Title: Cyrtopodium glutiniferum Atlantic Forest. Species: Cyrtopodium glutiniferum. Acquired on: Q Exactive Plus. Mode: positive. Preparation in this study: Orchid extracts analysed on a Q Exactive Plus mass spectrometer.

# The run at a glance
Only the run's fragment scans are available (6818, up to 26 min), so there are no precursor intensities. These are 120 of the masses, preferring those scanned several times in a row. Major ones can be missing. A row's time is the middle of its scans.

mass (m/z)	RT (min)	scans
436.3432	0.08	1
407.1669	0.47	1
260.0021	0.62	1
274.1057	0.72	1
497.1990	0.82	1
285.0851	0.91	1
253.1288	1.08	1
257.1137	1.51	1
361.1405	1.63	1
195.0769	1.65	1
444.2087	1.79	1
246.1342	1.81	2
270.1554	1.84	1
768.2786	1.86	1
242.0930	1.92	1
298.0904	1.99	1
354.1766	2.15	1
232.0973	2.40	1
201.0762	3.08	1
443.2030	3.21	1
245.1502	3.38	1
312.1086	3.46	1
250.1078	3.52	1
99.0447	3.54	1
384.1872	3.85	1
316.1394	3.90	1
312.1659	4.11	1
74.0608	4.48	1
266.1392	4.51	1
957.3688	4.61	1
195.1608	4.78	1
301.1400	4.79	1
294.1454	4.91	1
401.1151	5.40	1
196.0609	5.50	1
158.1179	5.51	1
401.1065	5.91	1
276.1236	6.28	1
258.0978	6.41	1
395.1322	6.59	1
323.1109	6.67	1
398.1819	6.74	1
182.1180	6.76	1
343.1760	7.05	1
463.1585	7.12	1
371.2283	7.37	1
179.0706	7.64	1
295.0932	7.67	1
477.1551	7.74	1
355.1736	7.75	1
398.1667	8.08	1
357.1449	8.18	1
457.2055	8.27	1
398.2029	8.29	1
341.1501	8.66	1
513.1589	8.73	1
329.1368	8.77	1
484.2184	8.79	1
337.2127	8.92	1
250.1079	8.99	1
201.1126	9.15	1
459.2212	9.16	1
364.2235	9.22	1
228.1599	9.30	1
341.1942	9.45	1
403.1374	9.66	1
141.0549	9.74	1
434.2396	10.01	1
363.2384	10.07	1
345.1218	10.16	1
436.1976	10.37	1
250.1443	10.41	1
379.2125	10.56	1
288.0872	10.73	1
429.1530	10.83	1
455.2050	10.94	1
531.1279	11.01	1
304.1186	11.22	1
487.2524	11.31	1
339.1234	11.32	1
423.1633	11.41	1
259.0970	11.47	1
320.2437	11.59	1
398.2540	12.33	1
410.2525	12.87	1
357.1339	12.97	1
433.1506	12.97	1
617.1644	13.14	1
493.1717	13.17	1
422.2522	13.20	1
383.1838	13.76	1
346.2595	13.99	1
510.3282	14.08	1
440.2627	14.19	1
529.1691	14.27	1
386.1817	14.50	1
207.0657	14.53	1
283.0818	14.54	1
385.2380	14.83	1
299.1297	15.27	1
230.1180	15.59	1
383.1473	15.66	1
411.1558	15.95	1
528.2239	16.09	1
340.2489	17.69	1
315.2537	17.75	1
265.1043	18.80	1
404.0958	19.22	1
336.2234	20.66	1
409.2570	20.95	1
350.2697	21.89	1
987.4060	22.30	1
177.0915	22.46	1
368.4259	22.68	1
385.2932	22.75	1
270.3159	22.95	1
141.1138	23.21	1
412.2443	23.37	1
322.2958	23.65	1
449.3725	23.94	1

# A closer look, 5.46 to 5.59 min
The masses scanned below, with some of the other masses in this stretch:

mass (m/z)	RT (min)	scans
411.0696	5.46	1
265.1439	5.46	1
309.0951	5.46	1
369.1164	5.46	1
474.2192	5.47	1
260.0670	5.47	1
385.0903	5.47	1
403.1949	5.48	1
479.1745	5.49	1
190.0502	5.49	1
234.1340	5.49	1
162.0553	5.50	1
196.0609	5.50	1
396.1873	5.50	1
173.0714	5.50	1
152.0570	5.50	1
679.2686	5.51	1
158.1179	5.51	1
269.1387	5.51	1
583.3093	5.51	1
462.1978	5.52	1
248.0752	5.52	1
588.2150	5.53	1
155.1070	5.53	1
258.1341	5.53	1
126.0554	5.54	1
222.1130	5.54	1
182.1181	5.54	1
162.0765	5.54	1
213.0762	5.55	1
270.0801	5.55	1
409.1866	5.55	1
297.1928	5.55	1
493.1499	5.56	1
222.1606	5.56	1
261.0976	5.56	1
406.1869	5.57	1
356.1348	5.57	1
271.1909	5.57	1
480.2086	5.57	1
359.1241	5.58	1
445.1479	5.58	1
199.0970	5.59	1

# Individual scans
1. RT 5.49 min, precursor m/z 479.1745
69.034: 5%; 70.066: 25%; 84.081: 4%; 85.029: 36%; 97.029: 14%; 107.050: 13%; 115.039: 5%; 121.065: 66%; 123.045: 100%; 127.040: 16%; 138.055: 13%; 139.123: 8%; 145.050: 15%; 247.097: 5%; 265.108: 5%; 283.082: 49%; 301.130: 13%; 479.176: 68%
Fragments with one fitting formula: 139.123 C8H15N2+, 127.040 C6H7O3+, 123.045 C7H7O2+, 121.065 C8H9O+, 107.050 C7H7O+, 97.029 C5H5O2+, 85.029 C4H5O2+. Tentative formulas, best first: C16H27N6O11+ 0.32. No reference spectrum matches.

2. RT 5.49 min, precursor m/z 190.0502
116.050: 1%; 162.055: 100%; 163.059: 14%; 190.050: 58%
Tentatively Kynurenic acid, O=C(O)c1cc(=O)c2ccccc2[nH]1 (C10H7NO3, [M+H]+). Confidence 0.65.
Annotated peaks: m/z 162.055 C9H8NO2+ loss of CO; m/z 190.050 C10H8NO3+ (precursor)
Ranked candidates for C10H7NO3 [M+H]+: 0.65 Kynurenic acid, O=C(O)c1cc(=O)c2ccccc2[nH]1; 0.05 8-hydroxy-2-quinolinecarboxylic acid, O=C(O)c1ccc2cccc(O)c2n1; 0.30 not listed

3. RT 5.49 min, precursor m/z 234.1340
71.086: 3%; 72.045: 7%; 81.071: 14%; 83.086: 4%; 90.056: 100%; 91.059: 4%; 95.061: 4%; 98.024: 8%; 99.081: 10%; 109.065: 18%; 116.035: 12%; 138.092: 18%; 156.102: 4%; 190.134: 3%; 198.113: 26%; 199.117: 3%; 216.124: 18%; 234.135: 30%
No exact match. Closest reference: pantothenic acid, CC(C)(CO)C(O)C(=O)NCCC(=O)O ([M+H]+ 220.1179), shifted by +14.0157 (+CH2). Ion C10H20NO5+, neutral C10H19NO5. Reads as one more CH2 (methylated form or homolog). The link is tentative.
Annotated peaks: m/z 71.086 C5H11+; m/z 72.045 C3H6NO+; m/z 81.071 C6H9+; m/z 83.086 C6H11+; m/z 90.056 C3H8NO2+; m/z 98.024 C4H4NO2+; m/z 99.081 C6H11O+; m/z 109.065 C7H9O+; m/z 116.035 C4H6NO3+; m/z 138.092 C8H12NO+; m/z 156.102 C8H14NO2+ loss of C2H6O3; m/z 198.113 C10H16NO3+ loss of 2 H2O; m/z 216.124 C10H18NO4+ loss of H2O; m/z 234.135 C10H20NO5+ (precursor)

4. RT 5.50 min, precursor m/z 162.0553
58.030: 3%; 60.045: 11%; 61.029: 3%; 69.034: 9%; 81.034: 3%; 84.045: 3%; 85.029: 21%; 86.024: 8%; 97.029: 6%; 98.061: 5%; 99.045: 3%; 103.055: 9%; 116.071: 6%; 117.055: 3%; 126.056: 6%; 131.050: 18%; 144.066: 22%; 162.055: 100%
Tentative composition C9H8NO2+.

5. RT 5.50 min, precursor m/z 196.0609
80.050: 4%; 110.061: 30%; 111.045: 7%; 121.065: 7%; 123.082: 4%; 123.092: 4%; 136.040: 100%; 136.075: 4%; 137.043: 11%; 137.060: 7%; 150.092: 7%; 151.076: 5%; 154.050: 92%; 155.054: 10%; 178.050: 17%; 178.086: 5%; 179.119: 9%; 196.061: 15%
Likely formula C9H9NO4 ([M+H]+, ion C9H10NO4+). Confidence 1.00. Likely class: Benzene and substituted derivatives.
Annotated peaks: m/z 80.050 C5H6N+; m/z 110.061 C6H8NO+ loss of C3H2O3; m/z 111.045 C6H7O2+ loss of C3H3NO2; m/z 121.065 C8H9O+ loss of CHNO3; m/z 136.040 C7H6NO2+ loss of C2H4O2; m/z 137.060 C8H9O2+ loss of CHNO2; m/z 154.050 C7H8NO3+ loss of C2H2O; m/z 178.050 C9H8NO3+ loss of H2O; m/z 196.061 C9H10NO4+ (precursor)
Ranked candidates for C9H9NO4 [M+H]+: 0.16 3-Acetamido-4-hydroxybenzoic acid, CC(=O)Nc1cc(C(=O)O)ccc1O; 0.04 4-acetamido-3-hydroxybenzoic acid, CC(=O)Nc1ccc(C(=O)O)cc1O; 0.80 not listed

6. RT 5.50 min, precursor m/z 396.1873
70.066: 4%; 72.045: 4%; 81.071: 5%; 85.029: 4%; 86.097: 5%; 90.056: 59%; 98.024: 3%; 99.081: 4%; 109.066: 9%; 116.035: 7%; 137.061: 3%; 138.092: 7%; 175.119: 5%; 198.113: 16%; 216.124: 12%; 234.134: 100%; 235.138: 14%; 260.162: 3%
Likely formula C16H29NO10 ([M+H]+, ion C16H30NO10+). Confidence 0.96. Likely class: Fatty Acyls.
Annotated peaks: m/z 72.045 C3H6NO+; m/z 81.071 C6H9+; m/z 86.097 C5H12N+; m/z 90.056 C3H8NO2+; m/z 99.081 C6H11O+; m/z 109.066 C7H9O+; m/z 116.035 C4H6NO3+; m/z 138.092 C8H12NO+; m/z 198.113 C10H16NO3+; m/z 216.124 C10H18NO4+; m/z 234.134 C10H20NO5+

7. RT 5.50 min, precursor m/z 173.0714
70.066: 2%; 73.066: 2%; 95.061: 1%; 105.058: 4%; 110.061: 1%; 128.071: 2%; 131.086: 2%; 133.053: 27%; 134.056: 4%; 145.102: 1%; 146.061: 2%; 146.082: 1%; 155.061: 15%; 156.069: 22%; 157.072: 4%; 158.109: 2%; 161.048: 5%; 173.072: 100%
Likely formula C10H8N2O ([M+H]+, ion C10H9N2O+). Confidence 0.96.
Annotated peaks: m/z 105.058 C7H7N+•; m/z 133.053 C8H7NO+•; m/z 146.061 C9H8NO+ loss of HCN; m/z 155.061 C10H7N2+ loss of H2O; m/z 156.069 C10H8N2+•; m/z 173.072 C10H9N2O+ (precursor)
Ranked candidates for C10H8N2O [M+H]+: 0.10 4-quinolylaldoxime, ON=Cc1ccnc2ccccc12; 0.90 not listed

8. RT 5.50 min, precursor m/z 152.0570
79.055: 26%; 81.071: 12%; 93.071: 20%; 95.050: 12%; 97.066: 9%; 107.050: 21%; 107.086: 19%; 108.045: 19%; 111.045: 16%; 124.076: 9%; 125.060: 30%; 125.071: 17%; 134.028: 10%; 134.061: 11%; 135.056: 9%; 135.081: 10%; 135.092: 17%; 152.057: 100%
Tentative composition C5H6N5O+. Much of the strong signal is not assigned to this ion.

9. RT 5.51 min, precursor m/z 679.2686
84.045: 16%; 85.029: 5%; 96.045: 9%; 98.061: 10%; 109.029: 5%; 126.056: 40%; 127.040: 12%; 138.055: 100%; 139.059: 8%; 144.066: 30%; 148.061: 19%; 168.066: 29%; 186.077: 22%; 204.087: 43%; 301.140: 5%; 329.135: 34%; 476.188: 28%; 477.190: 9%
Formula C27H42N4O16, ion [M+H]+. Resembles (NAG)(anNAM)-Ae (CC(=O)NC1C(OC2C3COC(O3)C(NC(C)=O)C2OC(C)C(=O)NC(C)C(=O)NC(CCC(=O)O)C(=O)O)OC(CO)C(O)C1O) but not peak for peak; possibly an isomer. (Organic acids and derivatives > Carboxylic acids and derivatives).
Annotated peaks: m/z 84.045 C4H6NO+; m/z 96.045 C5H6NO+; m/z 98.061 C5H8NO+; m/z 126.056 C6H8NO2+; m/z 138.055 C7H8NO2+; m/z 144.066 C6H10NO3+; m/z 148.061 C5H10NO4+; m/z 168.066 C8H10NO3+; m/z 186.077 C8H12NO4+; m/z 204.087 C8H14NO5+; m/z 301.140 C13H21N2O6+

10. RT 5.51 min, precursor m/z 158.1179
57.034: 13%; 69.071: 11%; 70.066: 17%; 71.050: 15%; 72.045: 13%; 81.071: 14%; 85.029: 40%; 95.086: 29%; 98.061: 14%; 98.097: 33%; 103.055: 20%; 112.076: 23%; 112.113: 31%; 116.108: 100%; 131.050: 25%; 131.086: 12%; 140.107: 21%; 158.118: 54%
Likely formula C8H15NO2 ([M+H]+, ion C8H16NO2+). Confidence 0.84.
Annotated peaks: m/z 57.034 C3H5O+; m/z 69.071 C5H9+ loss of C3H7NO2; m/z 70.066 C4H8N+ loss of C4H8O2; m/z 71.050 C4H7O+ loss of C4H9NO; m/z 72.045 C3H6NO+ loss of C5H10O; m/z 81.071 C6H9+ loss of C2H7NO2; m/z 85.029 C4H5O2+ loss of C4H11N; m/z 95.086 C7H11+ loss of CH5NO2; m/z 98.061 C5H8NO+ loss of C3H8O; m/z 98.097 C6H12N+ loss of C2H4O2; m/z 112.076 C6H10NO+ loss of C2H6O; m/z 112.113 C7H14N+ loss of CH2O2; m/z 116.108 C6H14NO+ loss of C2H2O; m/z 140.107 C8H14NO+ loss of H2O; m/z 158.118 C8H16NO2+ (precursor)
Ranked candidates for C8H15NO2 [M+H]+: 0.39 2-aminooct-4-enoic acid, CCCC=CCC(N)C(=O)O; 0.61 not listed

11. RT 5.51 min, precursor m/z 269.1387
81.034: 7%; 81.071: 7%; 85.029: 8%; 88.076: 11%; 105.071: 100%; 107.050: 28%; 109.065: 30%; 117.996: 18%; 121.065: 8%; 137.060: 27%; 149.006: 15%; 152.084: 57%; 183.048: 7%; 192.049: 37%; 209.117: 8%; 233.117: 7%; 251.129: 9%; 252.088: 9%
Likely formula C14H20O5 ([M+H]+, ion C14H21O5+). Confidence 0.85.
Annotated peaks: m/z 81.034 C5H5O+; m/z 81.071 C6H9+; m/z 85.029 C4H5O2+; m/z 105.071 C8H9+; m/z 107.050 C7H7O+; m/z 109.065 C7H9O+; m/z 121.065 C8H9O+; m/z 137.060 C8H9O2+; m/z 152.084 C9H12O2+•; m/z 251.129 C14H19O4+ loss of H2O

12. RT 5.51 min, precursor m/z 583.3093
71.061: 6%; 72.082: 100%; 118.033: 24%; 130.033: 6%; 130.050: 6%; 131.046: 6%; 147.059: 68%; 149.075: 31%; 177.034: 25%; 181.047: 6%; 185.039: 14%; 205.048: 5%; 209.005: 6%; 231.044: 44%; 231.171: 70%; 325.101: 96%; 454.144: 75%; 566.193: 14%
Fragments with one fitting formula: 130.050 C5H8NO3+, 71.061 C3H7N2+. No confident formula. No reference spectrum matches.

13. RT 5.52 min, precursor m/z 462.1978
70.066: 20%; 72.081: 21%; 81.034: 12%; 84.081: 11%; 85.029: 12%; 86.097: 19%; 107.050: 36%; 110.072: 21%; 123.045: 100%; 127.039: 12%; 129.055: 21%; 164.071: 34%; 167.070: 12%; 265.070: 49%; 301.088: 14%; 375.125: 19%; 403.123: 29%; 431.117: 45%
The ion is C20H32NO11+. Another ion of the same compound would help confirm this. Confidence 0.94.
Annotated peaks: m/z 70.066 C4H8N+; m/z 72.081 C4H10N+; m/z 81.034 C5H5O+; m/z 84.081 C5H10N+; m/z 85.029 C4H5O2+; m/z 86.097 C5H12N+; m/z 107.050 C7H7O+; m/z 123.045 C7H7O2+; m/z 127.039 C6H7O3+; m/z 129.055 C6H9O3+; m/z 164.071 C9H10NO2+; m/z 167.070 C9H11O3+

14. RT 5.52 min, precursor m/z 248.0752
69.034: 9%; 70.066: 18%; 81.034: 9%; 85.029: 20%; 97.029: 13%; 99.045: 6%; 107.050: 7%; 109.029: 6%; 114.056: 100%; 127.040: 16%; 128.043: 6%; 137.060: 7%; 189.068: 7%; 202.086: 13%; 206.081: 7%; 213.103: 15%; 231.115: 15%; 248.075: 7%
Tentative composition C12H11N2O4+. The selected precursor is its M+1 isotope peak.

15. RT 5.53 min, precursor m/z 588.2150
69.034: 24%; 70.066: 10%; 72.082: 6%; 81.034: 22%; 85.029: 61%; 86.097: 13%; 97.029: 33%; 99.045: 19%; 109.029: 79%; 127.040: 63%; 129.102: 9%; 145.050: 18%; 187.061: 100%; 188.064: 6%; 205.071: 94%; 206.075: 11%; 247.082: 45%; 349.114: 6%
Likely formula C22H34O17 ([M+NH4]+, ion C22H38NO17+). Confidence 0.97.
Annotated peaks: m/z 69.034 C4H5O+; m/z 81.034 C5H5O+; m/z 85.029 C4H5O2+; m/z 97.029 C5H5O2+; m/z 99.045 C5H7O2+; m/z 109.029 C6H5O2+; m/z 127.040 C6H7O3+; m/z 145.050 C6H9O4+; m/z 187.061 C8H11O5+; m/z 205.071 C8H13O6+; m/z 247.082 C10H15O7+; m/z 349.114 C14H21O10+

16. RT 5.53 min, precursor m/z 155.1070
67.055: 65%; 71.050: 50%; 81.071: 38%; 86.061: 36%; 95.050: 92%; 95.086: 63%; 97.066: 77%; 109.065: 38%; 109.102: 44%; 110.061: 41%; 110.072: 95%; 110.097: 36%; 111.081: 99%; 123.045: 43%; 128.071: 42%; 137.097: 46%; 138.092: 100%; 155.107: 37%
The ion is C9H15O2+. Confidence 0.99.
Annotated peaks: m/z 67.055 C5H7+ loss of C4H8O2; m/z 71.050 C4H7O+ loss of C5H8O; m/z 81.071 C6H9+ loss of C3H6O2; m/z 95.050 C6H7O+ loss of C3H8O; m/z 95.086 C7H11+ loss of C2H4O2; m/z 97.066 C6H9O+ loss of C3H6O; m/z 109.065 C7H9O+ loss of C2H6O; m/z 109.102 C8H13+ loss of CH2O2; m/z 111.081 C7H11O+ loss of C2H4O; m/z 137.097 C9H13O+ loss of H2O; m/z 155.107 C9H15O2+ (precursor)
Ranked candidates for C9H14O2 [M+H]+: 0.17 5-pentyl-3H-furan-2-one, CCCCCC1=CCC(=O)O1; 0.11 Octahydrocoumarin, trans-(-)-, O=C1CCC2CCCCC2O1; 0.06 6-methyl-2-prop-2-enyloxan-3-one, C=CCC1OC(C)CCC1=O; 0.66 not listed

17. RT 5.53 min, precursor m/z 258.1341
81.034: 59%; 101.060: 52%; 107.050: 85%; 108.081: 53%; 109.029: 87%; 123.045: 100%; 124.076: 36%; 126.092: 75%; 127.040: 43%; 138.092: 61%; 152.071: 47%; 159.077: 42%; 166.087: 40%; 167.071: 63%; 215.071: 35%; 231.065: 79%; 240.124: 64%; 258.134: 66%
The ion is C12H20NO5+. Confidence 0.98.
Annotated peaks: m/z 81.034 C5H5O+; m/z 101.060 C5H9O2+; m/z 107.050 C7H7O+; m/z 108.081 C7H10N+; m/z 109.029 C6H5O2+; m/z 123.045 C7H7O2+; m/z 124.076 C7H10NO+; m/z 126.092 C7H12NO+; m/z 127.040 C6H7O3+; m/z 138.092 C8H12NO+; m/z 152.071 C8H10NO2+; m/z 166.087 C9H12NO2+ loss of C3H8O3; m/z 167.071 C9H11O3+ loss of C3H9NO2; m/z 240.124 C12H18NO4+ loss of H2O; m/z 258.134 C12H20NO5+ (precursor)

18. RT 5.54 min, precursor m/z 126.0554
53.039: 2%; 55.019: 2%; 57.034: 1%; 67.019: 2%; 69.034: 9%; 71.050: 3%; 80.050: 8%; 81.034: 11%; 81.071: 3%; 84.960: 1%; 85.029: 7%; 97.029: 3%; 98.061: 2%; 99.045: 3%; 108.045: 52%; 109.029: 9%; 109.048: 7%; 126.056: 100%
The ion is C6H8NO2+. Confidence 1.00.
Annotated peaks: m/z 53.039 C4H5+ loss of C2H3NO2; m/z 69.034 C4H5O+ loss of C2H3NO; m/z 71.050 C4H7O+ loss of C2HNO; m/z 80.050 C5H6N+ loss of CH2O2; m/z 81.034 C5H5O+ loss of CH3NO; m/z 85.029 C4H5O2+ loss of C2H3N; m/z 97.029 C5H5O2+ loss of CH3N; m/z 99.045 C5H7O2+ loss of HCN; m/z 108.045 C6H6NO+ loss of H2O; m/z 109.029 C6H5O2+ loss of NH3; m/z 126.056 C6H8NO2+ (precursor)

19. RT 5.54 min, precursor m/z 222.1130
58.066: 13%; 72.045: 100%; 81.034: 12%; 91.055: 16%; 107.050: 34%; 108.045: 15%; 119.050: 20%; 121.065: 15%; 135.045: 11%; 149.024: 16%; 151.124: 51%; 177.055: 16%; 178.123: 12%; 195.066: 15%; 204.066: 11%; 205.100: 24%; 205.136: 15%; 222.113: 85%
The ion is C12H16NO3+. Confidence 0.99.
Annotated peaks: m/z 58.066 C3H8N+; m/z 72.045 C3H6NO+; m/z 81.034 C5H5O+; m/z 91.055 C7H7+; m/z 107.050 C7H7O+; m/z 108.045 C6H6NO+; m/z 119.050 C8H7O+; m/z 121.065 C8H9O+; m/z 135.045 C8H7O2+ loss of C4H9NO; m/z 149.024 C8H5O3+ loss of C4H11N; m/z 177.055 C10H9O3+ loss of C2H7N; m/z 178.123 C11H16NO+ loss of CO2; m/z 222.113 C12H16NO3+ (precursor)

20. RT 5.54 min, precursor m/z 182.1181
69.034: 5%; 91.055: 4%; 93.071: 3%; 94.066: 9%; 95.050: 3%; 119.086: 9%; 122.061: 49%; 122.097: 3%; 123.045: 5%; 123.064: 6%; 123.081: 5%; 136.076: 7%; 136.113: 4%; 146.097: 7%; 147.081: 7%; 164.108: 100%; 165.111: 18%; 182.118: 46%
Likely formula C10H15NO2 ([M+H]+, ion C10H16NO2+). Confidence 0.85.
Annotated peaks: m/z 69.034 C4H5O+; m/z 94.066 C6H8N+ loss of C4H8O2; m/z 119.086 C9H11+ loss of CH5NO2; m/z 122.061 C7H8NO+ loss of C3H8O; m/z 123.045 C7H7O2+ loss of C3H9N; m/z 123.081 C8H11O+ loss of C2H5NO; m/z 136.076 C8H10NO+ loss of C2H6O; m/z 136.113 C9H14N+ loss of CH2O2; m/z 146.097 C10H12N+ loss of 2 H2O; m/z 147.081 C10H11O+ loss of H2O + NH3; m/z 164.108 C10H14NO+ loss of H2O; m/z 182.118 C10H16NO2+ (precursor)

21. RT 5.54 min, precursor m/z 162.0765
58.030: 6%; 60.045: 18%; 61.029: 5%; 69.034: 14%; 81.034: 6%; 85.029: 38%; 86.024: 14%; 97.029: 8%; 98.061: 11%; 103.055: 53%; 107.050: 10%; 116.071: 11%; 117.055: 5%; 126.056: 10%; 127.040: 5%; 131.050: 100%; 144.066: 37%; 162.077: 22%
The ion is C6H12NO4+.

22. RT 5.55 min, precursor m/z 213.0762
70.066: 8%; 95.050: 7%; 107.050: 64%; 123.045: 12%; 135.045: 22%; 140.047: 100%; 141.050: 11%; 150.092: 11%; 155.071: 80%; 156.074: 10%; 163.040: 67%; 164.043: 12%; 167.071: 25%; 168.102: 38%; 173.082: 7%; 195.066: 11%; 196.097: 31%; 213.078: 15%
[M+H]+ of C10H12O5; a weak lead is Danielone, COc1cc(C(=O)CO)cc(OC)c1O or something close to it. Confidence 0.51.
Annotated peaks: m/z 95.050 C6H7O+; m/z 107.050 C7H7O+; m/z 123.045 C7H7O2+ loss of C3H6O3; m/z 135.045 C8H7O2+ loss of C2H6O3; m/z 140.047 C7H8O3+•; m/z 155.071 C8H11O3+ loss of C2H2O2; m/z 163.040 C9H7O3+; m/z 167.071 C9H11O3+ loss of CH2O2; m/z 195.066 C10H11O4+ loss of H2O; m/z 213.078 C10H13O5+ (precursor)
Ranked candidates for C10H12O5 [M+H]+: 0.28 Danielone, COc1cc(C(=O)CO)cc(OC)c1O; 0.72 not listed

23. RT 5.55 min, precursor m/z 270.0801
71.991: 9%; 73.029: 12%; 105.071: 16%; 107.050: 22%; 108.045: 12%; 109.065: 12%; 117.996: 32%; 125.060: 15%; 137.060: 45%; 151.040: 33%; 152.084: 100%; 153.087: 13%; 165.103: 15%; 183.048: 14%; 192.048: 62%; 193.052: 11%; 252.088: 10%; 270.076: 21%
Likely formula C12H15NO4S ([M+H]+, ion C12H16NO4S+). Confidence 0.82.
Annotated peaks: m/z 71.991 C2H2NS+; m/z 73.029 C3H5O2+; m/z 105.071 C8H9+; m/z 107.050 C7H7O+; m/z 108.045 C6H6NO+; m/z 109.065 C7H9O+; m/z 117.996 C3H4NO2S+; m/z 125.060 C7H9O2+; m/z 137.060 C8H9O2+; m/z 151.040 C8H7O3+; m/z 152.084 C9H12O2+•; m/z 183.048 C9H11O2S+ loss of C3H5NO2; m/z 192.048 C10H10NOS+ loss of C2H6O3

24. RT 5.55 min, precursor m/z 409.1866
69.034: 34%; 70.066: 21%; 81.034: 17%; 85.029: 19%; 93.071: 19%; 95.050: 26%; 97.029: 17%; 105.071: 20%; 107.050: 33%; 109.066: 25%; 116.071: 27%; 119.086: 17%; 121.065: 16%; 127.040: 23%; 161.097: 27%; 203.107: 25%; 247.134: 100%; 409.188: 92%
Mass differences fit C6H10O5 to 247.134. Fragments with one fitting formula: 161.097 C11H13O+, 127.040 C6H7O3+, 121.065 C8H9O+, 119.086 C9H11+, 116.071 C5H10NO2+, 109.066 C7H9O+, 107.050 C7H7O+, 105.071 C8H9+, 97.029 C5H5O2+, 95.050 C6H7O+, 93.071 C7H9+, 85.029 C4H5O2+, 81.034 C5H5O+. No confident formula. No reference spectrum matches.

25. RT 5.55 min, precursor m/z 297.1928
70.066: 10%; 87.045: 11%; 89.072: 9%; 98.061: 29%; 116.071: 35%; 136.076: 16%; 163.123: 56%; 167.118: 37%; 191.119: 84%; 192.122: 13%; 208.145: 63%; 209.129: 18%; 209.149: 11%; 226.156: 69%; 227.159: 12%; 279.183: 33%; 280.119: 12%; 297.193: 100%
Likely formula C14H24N4O3 ([M+H]+, ion C14H25N4O3+). Confidence 0.75.
Annotated peaks: m/z 70.066 C4H8N+; m/z 87.045 C4H7O2+; m/z 89.072 C3H9N2O+; m/z 98.061 C5H8NO+; m/z 116.071 C5H10NO2+; m/z 136.076 C8H10NO+; m/z 163.123 C10H15N2+; m/z 167.118 C9H15N2O+; m/z 191.119 C11H15N2O+; m/z 208.145 C11H18N3O+ loss of C3H7NO2; m/z 209.129 C11H17N2O2+ loss of C3H8N2O; m/z 226.156 C11H20N3O2+ loss of C3H5NO; m/z 279.183 C14H23N4O2+ loss of H2O; m/z 297.193 C14H25N4O3+ (precursor)

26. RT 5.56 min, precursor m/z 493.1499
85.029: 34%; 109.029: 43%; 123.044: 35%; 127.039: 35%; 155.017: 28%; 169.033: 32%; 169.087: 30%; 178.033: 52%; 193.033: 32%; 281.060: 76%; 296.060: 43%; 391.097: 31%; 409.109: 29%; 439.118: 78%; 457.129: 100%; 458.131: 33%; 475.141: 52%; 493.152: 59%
Mass differences fit H2O to 475.141, 2 H2O to 457.129. Fragments with one fitting formula: 127.039 C6H7O3+, 109.029 C6H5O2+, 85.029 C4H5O2+. Tentative formulas, best first: C19H29N2O11S+ 0.16. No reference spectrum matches.

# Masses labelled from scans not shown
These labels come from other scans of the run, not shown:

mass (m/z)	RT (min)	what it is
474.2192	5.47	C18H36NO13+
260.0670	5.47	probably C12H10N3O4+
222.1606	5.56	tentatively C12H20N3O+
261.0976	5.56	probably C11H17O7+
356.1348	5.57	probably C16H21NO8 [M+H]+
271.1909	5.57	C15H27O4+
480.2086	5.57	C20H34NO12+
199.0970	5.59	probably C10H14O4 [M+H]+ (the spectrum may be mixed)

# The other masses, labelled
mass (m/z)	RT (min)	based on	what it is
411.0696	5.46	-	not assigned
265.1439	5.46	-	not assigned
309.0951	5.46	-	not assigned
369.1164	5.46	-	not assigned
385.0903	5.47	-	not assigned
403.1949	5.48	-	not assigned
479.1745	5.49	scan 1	not assigned
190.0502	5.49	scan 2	tentatively Kynurenic acid, C10H7NO3 [M+H]+
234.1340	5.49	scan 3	probably C10H19NO5 [M+H]+
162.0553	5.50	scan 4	tentatively C9H8NO2+
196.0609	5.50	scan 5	probably C9H9NO4 [M+H]+
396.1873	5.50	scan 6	probably C16H29NO10 [M+H]+
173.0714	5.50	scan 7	probably C10H8N2O [M+H]+
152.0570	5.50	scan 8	tentatively C5H6N5O+ (the spectrum may be mixed)
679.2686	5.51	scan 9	tentatively (NAG)(anNAM)-Ae or an isomer, C27H42N4O16 [M+H]+
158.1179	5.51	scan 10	probably C8H15NO2 [M+H]+
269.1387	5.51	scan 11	probably C14H20O5 [M+H]+
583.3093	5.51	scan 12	not assigned
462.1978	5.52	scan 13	probably C20H32NO11+
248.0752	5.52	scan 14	perhaps an isotope peak of C12H11N2O4+
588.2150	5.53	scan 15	probably C22H34O17 [M+NH4]+
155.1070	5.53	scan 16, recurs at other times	C9H15O2+ (perhaps background, or a peak's tail)
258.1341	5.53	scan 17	C12H20NO5+
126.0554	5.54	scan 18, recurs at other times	C6H8NO2+ (perhaps background, or a peak's tail)
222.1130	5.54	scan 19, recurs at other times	C12H16NO3+ (perhaps background, or a peak's tail)
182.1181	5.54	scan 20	probably C10H15NO2 [M+H]+
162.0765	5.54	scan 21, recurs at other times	probably C6H12NO4+ (perhaps background, or a peak's tail)
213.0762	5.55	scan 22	tentatively Danielone or an isomer, C10H12O5 [M+H]+
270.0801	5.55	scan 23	probably C12H15NO4S [M+H]+
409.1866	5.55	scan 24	not assigned
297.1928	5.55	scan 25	probably C14H24N4O3 [M+H]+
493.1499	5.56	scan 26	not assigned
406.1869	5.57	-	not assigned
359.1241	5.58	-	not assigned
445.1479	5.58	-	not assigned